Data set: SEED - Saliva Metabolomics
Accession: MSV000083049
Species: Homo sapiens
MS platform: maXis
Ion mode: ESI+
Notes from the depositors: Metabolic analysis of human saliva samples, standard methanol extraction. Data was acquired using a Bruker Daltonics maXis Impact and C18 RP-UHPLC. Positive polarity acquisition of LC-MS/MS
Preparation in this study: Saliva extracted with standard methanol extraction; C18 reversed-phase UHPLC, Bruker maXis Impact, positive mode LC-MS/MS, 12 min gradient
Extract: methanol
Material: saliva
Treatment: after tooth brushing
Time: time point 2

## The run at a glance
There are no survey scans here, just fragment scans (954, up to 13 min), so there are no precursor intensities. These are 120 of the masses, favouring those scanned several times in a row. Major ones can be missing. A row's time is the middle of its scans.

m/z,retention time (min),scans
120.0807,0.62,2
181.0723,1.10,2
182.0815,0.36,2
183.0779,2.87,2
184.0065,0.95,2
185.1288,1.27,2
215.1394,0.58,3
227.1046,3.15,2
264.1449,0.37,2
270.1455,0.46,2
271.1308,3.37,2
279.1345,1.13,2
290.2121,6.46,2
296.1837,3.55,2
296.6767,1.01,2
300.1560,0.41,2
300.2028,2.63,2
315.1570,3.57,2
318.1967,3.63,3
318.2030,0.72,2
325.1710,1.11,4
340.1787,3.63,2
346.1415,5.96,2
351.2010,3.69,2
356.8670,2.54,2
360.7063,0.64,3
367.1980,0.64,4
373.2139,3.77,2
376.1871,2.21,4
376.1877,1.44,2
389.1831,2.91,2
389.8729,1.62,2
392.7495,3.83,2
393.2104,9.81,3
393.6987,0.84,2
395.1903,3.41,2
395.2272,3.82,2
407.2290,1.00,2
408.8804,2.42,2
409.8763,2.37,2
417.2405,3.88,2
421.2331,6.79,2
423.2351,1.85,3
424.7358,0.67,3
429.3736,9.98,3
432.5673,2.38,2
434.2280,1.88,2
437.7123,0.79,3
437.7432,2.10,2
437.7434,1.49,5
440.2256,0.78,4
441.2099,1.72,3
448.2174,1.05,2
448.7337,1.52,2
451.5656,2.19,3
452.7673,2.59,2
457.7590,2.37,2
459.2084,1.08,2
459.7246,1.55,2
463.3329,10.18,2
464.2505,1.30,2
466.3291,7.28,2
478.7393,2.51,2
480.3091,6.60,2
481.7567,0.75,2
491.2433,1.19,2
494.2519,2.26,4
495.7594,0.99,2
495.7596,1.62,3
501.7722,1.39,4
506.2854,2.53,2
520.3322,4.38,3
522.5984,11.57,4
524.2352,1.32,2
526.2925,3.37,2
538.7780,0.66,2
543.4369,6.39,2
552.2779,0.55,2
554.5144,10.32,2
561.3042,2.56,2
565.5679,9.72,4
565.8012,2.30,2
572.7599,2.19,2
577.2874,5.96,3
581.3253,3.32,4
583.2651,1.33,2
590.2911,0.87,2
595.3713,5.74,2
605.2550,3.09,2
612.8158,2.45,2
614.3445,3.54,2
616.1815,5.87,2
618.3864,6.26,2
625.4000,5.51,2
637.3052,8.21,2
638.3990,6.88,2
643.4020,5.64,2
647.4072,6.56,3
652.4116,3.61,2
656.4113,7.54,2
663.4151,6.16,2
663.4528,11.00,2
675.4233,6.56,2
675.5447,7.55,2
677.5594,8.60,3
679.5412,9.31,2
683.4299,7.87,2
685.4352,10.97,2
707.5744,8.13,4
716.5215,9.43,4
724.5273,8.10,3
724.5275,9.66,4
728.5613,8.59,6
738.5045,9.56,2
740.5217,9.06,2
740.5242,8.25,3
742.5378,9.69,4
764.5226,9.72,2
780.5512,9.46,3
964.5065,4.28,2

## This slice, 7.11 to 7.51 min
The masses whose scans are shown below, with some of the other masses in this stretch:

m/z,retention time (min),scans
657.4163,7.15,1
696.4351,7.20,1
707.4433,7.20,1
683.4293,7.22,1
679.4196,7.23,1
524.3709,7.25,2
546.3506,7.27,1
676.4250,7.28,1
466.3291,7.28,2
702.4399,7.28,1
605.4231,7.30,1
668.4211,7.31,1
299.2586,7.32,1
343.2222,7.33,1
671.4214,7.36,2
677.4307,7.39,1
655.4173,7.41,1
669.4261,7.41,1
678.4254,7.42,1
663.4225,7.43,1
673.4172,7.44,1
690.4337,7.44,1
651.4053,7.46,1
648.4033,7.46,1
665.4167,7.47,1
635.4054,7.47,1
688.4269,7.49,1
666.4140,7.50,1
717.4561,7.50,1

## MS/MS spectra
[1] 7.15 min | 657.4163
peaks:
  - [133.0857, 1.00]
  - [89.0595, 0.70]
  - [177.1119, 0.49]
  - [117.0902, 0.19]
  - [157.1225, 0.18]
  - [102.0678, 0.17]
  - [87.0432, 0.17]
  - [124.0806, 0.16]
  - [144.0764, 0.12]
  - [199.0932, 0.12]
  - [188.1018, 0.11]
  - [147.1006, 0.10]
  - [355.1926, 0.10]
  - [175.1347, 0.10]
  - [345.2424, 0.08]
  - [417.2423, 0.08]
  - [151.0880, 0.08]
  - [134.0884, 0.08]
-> Low-mass fragments fit 157.1225 C9H17O2+, 144.0764 C5H10N3O2+, 89.0595 C4H9O2+. Often a marker: 89.0595 (polyethylene glycol unit); isomers are possible.

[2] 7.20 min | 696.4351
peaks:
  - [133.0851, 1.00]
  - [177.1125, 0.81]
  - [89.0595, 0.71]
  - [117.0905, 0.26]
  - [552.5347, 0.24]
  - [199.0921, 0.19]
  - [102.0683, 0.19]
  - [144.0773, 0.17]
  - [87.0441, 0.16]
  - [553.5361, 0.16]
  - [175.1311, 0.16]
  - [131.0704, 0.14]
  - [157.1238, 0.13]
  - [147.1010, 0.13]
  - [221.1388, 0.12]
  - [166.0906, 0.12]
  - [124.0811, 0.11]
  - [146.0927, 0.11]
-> Low-mass fragments fit 131.0704 C6H11O3+, 89.0595 C4H9O2+, 87.0441 C4H7O2+. Often a marker: 89.0595 (polyethylene glycol unit); isomers are possible.

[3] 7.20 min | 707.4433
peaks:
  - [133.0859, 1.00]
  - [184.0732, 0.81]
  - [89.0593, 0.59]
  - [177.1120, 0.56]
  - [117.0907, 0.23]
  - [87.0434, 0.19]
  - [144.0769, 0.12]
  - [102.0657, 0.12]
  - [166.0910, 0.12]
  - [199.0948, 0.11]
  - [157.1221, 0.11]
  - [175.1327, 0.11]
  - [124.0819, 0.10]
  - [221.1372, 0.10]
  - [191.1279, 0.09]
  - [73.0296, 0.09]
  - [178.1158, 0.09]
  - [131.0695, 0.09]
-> Low-mass fragments fit 102.0657 C3H8N3O+, 89.0593 C4H9O2+, 87.0434 C4H7O2+. Often a marker: 89.0593 (polyethylene glycol unit); isomers are possible.

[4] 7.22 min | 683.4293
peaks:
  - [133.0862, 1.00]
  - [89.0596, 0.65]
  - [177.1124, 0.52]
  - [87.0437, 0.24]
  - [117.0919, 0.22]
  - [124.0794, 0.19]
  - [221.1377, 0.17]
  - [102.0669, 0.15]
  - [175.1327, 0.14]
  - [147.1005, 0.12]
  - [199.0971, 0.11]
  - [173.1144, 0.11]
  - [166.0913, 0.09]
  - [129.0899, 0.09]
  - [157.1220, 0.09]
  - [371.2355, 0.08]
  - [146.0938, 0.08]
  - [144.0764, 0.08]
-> Low-mass fragments fit 144.0764 C5H10N3O2+, 117.0919 C6H13O2+, 89.0596 C4H9O2+, 87.0437 C4H7O2+. Often a marker: 89.0596 (polyethylene glycol unit); isomers are possible.

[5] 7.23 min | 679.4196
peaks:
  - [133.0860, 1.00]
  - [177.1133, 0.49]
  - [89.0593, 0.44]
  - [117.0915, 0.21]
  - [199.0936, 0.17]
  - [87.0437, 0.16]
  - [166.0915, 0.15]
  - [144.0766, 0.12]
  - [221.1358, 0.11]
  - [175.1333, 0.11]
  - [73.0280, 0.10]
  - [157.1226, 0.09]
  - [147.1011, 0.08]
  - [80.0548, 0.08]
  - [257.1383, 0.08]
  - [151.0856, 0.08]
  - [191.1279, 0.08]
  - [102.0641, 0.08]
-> Low-mass fragments fit 157.1226 C9H17O2+, 144.0766 C5H10N3O2+, 117.0915 C6H13O2+, 89.0593 C4H9O2+, 87.0437 C4H7O2+, 73.0280 C3H5O2+. Often a marker: 89.0593 (polyethylene glycol unit); isomers are possible.

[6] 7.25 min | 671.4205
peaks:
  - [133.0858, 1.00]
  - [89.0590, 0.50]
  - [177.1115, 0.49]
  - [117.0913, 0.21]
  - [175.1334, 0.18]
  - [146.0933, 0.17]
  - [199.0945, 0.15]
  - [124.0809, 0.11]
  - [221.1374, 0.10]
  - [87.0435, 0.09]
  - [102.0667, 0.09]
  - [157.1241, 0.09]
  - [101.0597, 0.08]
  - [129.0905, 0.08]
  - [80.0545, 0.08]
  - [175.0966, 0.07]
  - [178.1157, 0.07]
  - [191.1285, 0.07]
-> Ion formula probably C32H63O14+.
Peak formulas, by exact mass: 87.0435 = C4H7O2+ | 89.0590 = C4H9O2+ | 101.0597 = C5H9O2+ | 117.0913 = C6H13O2+ | 129.0905 = C7H13O2+ | 175.0966 = C8H15O4+ | 175.1334 = C9H19O3+ | 191.1285 = C9H19O4+ | 221.1374 = C10H21O5+

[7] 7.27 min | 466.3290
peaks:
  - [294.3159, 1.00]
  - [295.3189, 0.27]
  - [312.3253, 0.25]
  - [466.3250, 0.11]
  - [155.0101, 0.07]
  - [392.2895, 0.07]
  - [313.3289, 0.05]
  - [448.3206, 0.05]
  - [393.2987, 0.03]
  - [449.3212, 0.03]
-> Likely formula C23H48NO6P ([M+H]+, ion C23H49NO6P+). Likely class: Glycerophospholipids.
Peak formulas, by exact mass: 155.0101 = C3H8O5P+ | 294.3159 = C20H40N+ | 312.3253 = C20H42NO+ | 448.3206 = C23H47NO5P+ (H2O lost) | 466.3250 = C23H49NO6P+ precursor
Ranked candidates for C23H48NO6P [M+H]+: CCCCCCCCC=CCCCCCCCCNCCOP(=O)(O)OCC(O)CO (in silico) (0.09) | other (0.91)

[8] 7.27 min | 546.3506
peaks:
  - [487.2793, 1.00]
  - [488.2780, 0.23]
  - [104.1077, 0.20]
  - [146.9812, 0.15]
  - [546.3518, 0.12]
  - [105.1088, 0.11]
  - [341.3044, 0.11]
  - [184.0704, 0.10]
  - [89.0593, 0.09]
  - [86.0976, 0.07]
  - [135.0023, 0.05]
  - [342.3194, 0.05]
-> C26H54NO7P, [M+Na]+: LPC 18:0 or an isomer (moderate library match).
Peak formulas, by exact mass: 104.1077 = C5H14NO+ | 146.9812 = C2H5NaO4P+ | 341.3044 = C21H41O3+ | 487.2793 = C23H45NaO7P+ (C3H9N lost) | 546.3518 = C26H54NNaO7P+ precursor

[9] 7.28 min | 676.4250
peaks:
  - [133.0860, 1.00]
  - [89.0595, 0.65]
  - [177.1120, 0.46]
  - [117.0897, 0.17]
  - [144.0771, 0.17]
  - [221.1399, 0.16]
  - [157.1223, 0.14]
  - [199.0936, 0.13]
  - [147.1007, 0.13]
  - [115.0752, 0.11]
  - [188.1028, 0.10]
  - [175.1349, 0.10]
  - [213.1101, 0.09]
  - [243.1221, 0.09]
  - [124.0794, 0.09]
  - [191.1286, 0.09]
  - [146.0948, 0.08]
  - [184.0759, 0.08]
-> Low-mass fragments fit 157.1223 C9H17O2+, 89.0595 C4H9O2+. Often a marker: 89.0595 (polyethylene glycol unit); isomers are possible.

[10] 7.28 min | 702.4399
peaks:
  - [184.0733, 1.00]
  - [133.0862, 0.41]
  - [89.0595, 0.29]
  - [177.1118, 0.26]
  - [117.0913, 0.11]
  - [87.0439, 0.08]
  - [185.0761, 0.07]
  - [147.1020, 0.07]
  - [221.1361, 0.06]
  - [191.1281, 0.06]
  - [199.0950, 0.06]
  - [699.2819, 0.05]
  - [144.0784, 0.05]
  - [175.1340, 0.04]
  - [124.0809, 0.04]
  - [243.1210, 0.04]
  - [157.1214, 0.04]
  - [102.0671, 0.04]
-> Low-mass fragments fit 147.1020 C7H15O3+, 117.0913 C6H13O2+, 89.0595 C4H9O2+, 87.0439 C4H7O2+. Often a marker: 89.0595 (polyethylene glycol unit); isomers are possible.

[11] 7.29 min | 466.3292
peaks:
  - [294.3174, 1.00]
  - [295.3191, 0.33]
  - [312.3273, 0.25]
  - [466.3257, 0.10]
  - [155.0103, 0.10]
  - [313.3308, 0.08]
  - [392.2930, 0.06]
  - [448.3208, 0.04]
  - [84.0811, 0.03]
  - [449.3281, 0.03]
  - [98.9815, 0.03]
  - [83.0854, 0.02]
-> The ion is C23H49NO6P+. A better scan would help confirm this.

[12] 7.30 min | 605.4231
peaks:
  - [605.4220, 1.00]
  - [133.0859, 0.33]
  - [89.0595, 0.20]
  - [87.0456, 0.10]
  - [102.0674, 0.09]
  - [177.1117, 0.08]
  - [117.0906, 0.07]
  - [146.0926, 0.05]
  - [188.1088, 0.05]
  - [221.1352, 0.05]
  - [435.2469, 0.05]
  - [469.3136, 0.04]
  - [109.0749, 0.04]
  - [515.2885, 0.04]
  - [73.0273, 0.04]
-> [M+Na]+ of C30H62O10; probably Polidocanol, CCCCCCCCCCCCOCCOCCOCCOCCOCCOCCOCCOCCOCCO or a near isomer. This ion alone may not settle the call.
Peak formulas, by exact mass: 89.0595 = C4H9O2+ | 117.0906 = C6H13O2+ | 605.4220 = C30H62NaO10+ precursor

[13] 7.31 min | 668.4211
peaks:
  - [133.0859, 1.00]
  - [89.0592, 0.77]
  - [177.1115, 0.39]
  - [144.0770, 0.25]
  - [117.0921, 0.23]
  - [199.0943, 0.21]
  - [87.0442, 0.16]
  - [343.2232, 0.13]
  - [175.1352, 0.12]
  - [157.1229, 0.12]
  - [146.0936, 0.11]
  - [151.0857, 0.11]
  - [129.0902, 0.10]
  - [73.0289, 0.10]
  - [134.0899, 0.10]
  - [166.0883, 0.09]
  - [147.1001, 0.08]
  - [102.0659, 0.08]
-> Ion formula probably C36H62NO8S+.
Peak formulas, by exact mass: 73.0289 = C3H5O2+ | 87.0442 = C4H7O2+ | 129.0902 = C7H13O2+ | 157.1229 = C9H17O2+ | 175.1352 = C12H17N+•

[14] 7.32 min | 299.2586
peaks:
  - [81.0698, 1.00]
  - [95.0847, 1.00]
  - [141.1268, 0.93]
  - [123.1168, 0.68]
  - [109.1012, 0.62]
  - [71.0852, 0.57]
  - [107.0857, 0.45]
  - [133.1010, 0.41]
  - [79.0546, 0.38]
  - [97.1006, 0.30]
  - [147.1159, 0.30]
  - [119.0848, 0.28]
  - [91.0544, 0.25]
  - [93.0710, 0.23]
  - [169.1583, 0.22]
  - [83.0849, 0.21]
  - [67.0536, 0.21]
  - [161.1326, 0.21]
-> [M+H]+ of C18H34O3; best candidate, uncertain: 10-Oxooctadecanoic acid, CCCCCCCCC(=O)CCCCCCCCC(=O)O.
Peak formulas, by exact mass: 67.0536 = C5H7+ | 71.0852 = C5H11+ | 79.0546 = C6H7+ | 81.0698 = C6H9+ | 83.0849 = C6H11+ | 91.0544 = C7H7+ | 95.0847 = C7H11+ | 97.1006 = C7H13+ | 107.0857 = C8H11+ | 109.1012 = C8H13+ | 119.0848 = C9H11+ | 123.1168 = C9H15+ | 141.1268 = C9H17O+ | 147.1159 = C11H15+ | 161.1326 = C12H17+ | 169.1583 = C11H21O+
Ranked candidates for C18H34O3 [M+H]+: 10-Oxooctadecanoic acid, CCCCCCCCC(=O)CCCCCCCCC(=O)O (0.65) | other (0.35)

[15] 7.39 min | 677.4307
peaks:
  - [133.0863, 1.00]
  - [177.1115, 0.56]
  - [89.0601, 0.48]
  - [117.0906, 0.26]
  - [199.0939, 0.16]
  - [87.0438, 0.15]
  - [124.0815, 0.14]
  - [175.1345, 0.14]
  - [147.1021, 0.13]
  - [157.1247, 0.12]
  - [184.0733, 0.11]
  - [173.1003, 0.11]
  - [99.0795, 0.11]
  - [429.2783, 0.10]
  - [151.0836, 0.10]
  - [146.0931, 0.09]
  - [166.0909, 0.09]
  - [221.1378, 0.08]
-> Ion formula probably C35H65O10S+.
Peak formulas, by exact mass: 87.0438 = C4H7O2+ | 117.0906 = C6H13O2+ | 147.1021 = C7H15O3+ | 173.1003 = C9H17OS+

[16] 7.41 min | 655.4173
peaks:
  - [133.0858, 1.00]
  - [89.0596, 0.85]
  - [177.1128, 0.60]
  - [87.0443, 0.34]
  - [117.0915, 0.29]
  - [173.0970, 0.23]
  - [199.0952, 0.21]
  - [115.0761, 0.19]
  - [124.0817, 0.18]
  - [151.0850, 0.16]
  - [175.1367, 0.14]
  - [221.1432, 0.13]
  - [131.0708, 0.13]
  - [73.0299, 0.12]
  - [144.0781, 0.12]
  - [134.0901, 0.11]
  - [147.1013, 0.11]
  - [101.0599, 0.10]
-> Low-mass fragments fit 131.0708 C6H11O3+, 117.0915 C6H13O2+, 115.0761 C6H11O2+, 101.0599 C5H9O2+, 89.0596 C4H9O2+, 87.0443 C4H7O2+. Often a marker: 89.0596 (polyethylene glycol unit); isomers are possible.

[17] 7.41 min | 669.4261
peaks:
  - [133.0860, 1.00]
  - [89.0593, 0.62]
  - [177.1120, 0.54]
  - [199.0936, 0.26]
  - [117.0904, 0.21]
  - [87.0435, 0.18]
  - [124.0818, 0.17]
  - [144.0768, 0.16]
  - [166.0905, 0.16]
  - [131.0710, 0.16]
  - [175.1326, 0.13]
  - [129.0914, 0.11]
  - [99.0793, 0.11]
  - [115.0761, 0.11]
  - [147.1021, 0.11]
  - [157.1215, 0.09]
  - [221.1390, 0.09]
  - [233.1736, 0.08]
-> Low-mass fragments fit 147.1021 C7H15O3+, 144.0768 C5H10N3O2+, 131.0710 C6H11O3+, 129.0914 C7H13O2+, 115.0761 C6H11O2+, 89.0593 C4H9O2+, 87.0435 C4H7O2+. Often a marker: 89.0593 (polyethylene glycol unit); isomers are possible.

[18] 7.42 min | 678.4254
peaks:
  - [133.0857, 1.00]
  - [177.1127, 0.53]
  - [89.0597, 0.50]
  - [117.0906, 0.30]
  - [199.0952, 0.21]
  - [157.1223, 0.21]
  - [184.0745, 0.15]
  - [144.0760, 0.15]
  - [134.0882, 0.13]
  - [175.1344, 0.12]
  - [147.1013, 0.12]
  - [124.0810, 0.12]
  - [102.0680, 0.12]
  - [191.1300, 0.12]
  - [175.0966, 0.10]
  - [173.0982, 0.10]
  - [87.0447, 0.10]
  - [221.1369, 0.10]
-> Low-mass fragments fit 157.1223 C9H17O2+, 144.0760 C5H10N3O2+, 89.0597 C4H9O2+, 87.0447 C4H7O2+. Often a marker: 89.0597 (polyethylene glycol unit); isomers are possible.

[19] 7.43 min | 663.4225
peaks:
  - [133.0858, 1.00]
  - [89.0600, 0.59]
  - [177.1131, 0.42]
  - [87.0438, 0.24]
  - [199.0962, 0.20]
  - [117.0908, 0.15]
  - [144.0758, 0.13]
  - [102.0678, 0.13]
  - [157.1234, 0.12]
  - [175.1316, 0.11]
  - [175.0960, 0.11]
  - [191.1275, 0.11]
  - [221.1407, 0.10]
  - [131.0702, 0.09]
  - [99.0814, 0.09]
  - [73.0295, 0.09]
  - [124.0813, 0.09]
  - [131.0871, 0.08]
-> Low-mass fragments fit 89.0600 C4H9O2+, 87.0438 C4H7O2+. Often a marker: 89.0600 (polyethylene glycol unit); isomers are possible.

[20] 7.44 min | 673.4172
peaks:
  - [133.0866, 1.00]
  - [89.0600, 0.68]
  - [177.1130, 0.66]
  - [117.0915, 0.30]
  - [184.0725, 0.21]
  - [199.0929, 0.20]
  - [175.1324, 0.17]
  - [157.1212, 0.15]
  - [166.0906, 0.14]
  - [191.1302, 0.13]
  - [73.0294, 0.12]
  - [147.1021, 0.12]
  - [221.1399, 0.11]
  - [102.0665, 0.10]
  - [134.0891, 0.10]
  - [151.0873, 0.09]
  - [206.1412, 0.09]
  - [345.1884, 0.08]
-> Low-mass fragments fit 147.1021 C7H15O3+, 117.0915 C6H13O2+, 89.0600 C4H9O2+. Often a marker: 89.0600 (polyethylene glycol unit); isomers are possible.

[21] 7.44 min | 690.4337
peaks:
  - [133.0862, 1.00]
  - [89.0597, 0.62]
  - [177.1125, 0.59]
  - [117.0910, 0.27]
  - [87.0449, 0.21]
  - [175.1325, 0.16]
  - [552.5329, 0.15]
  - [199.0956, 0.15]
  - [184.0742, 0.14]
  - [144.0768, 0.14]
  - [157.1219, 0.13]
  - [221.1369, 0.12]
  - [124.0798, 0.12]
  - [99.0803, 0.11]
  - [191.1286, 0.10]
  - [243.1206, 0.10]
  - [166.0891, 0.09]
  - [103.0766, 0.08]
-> Ion formula probably C35H62NO12+. The selected precursor is its M+2 isotope peak.

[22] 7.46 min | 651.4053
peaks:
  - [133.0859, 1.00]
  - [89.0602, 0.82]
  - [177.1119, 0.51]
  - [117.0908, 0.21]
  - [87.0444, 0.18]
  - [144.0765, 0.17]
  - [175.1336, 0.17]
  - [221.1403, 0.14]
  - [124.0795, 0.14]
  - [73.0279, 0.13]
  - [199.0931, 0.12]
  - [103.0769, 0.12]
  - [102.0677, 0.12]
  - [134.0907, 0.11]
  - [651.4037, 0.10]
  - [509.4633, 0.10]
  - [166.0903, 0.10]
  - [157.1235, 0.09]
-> Low-mass fragments fit 144.0765 C5H10N3O2+, 89.0602 C4H9O2+, 87.0444 C4H7O2+, 73.0279 C3H5O2+. Often a marker: 89.0602 (polyethylene glycol unit); isomers are possible.

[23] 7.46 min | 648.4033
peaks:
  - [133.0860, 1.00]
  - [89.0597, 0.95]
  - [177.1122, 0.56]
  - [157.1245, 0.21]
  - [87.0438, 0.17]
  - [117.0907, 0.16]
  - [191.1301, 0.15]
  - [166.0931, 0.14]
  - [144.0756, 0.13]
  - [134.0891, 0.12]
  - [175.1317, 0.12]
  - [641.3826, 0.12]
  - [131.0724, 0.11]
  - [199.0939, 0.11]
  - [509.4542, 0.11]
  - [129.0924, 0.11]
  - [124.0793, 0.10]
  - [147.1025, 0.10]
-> Low-mass fragments fit 89.0597 C4H9O2+, 87.0438 C4H7O2+. Often a marker: 89.0597 (polyethylene glycol unit); isomers are possible.

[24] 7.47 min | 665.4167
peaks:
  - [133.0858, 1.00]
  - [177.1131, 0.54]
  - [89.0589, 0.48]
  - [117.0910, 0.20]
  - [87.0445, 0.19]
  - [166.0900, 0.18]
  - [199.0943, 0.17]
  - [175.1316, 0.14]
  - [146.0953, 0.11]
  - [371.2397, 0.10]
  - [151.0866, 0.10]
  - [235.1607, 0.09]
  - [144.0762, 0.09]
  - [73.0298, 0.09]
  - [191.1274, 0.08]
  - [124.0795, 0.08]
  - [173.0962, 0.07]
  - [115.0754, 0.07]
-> Low-mass fragments fit 151.0866 C8H11N2O+, 144.0762 C5H10N3O2+, 115.0754 C6H11O2+, 89.0589 C4H9O2+, 87.0445 C4H7O2+. Often a marker: 89.0589 (polyethylene glycol unit); isomers are possible.

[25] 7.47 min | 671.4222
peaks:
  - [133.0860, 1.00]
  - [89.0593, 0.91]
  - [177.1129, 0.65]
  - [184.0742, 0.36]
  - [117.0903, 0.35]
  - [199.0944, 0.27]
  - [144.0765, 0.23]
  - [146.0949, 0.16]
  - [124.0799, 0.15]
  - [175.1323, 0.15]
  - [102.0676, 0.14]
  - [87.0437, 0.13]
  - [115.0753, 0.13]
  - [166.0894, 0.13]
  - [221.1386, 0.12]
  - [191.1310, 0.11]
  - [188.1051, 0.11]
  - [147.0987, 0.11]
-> Low-mass fragments fit 144.0765 C5H10N3O2+, 89.0593 C4H9O2+, 87.0437 C4H7O2+. Often a marker: 89.0593 (polyethylene glycol unit); isomers are possible.

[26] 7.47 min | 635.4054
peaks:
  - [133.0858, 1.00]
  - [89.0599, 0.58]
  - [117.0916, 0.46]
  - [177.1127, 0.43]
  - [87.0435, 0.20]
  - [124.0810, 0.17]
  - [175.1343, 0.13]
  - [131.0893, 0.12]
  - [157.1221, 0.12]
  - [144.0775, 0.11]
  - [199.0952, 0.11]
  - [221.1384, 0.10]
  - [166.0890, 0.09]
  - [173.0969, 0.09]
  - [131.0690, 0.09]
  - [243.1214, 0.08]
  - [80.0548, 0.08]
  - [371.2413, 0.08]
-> Low-mass fragments fit 117.0916 C6H13O2+, 89.0599 C4H9O2+, 87.0435 C4H7O2+. Often a marker: 89.0599 (polyethylene glycol unit); isomers are possible.

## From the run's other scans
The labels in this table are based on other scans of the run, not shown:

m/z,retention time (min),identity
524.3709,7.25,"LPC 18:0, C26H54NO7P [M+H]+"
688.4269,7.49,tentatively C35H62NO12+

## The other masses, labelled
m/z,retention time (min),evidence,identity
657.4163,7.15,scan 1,unlabelled
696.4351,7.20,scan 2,unlabelled
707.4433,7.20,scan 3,unlabelled
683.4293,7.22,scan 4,unlabelled
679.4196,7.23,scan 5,unlabelled
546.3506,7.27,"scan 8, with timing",probably [M+Na]+ of the molecule that gives 524.3709 (LPC 18:0)
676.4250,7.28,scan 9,unlabelled
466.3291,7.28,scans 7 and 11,probably C23H48NO6P [M+H]+
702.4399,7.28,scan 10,unlabelled
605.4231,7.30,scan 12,"likely Polidocanol or an isomer, C30H62O10 [M+Na]+, usually a lab contaminant"
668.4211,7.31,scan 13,tentatively C36H62NO8S+
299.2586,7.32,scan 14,"tentatively 10-Oxooctadecanoic acid, C18H34O3 [M+H]+"
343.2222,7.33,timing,probably [M+2Na-H]+ of the molecule that gives 299.2586 (tentatively 10-Oxooctadecanoic acid)
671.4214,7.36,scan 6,tentatively C32H63O14+
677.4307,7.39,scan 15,tentatively C35H65O10S+
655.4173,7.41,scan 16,unlabelled
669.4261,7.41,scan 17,unlabelled
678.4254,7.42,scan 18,unlabelled
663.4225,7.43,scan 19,unlabelled
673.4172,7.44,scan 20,unlabelled
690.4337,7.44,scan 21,perhaps an isotope peak of C35H62NO12+
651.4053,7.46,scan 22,unlabelled
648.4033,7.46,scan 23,unlabelled
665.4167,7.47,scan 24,unlabelled
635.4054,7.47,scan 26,unlabelled
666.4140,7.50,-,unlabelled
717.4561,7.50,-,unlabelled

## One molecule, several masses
- At 7.25 min, 2 masses probably come from one molecule, LPC 18:0 (C26H54NO7P): 524.3709 [M+H]+ and 546.3506 [M+Na]+.
- At 7.32 min, 2 masses probably come from one molecule, tentatively 10-Oxooctadecanoic acid (C18H34O3): 299.2586 [M+H]+ and 343.2222 [M+2Na-H]+.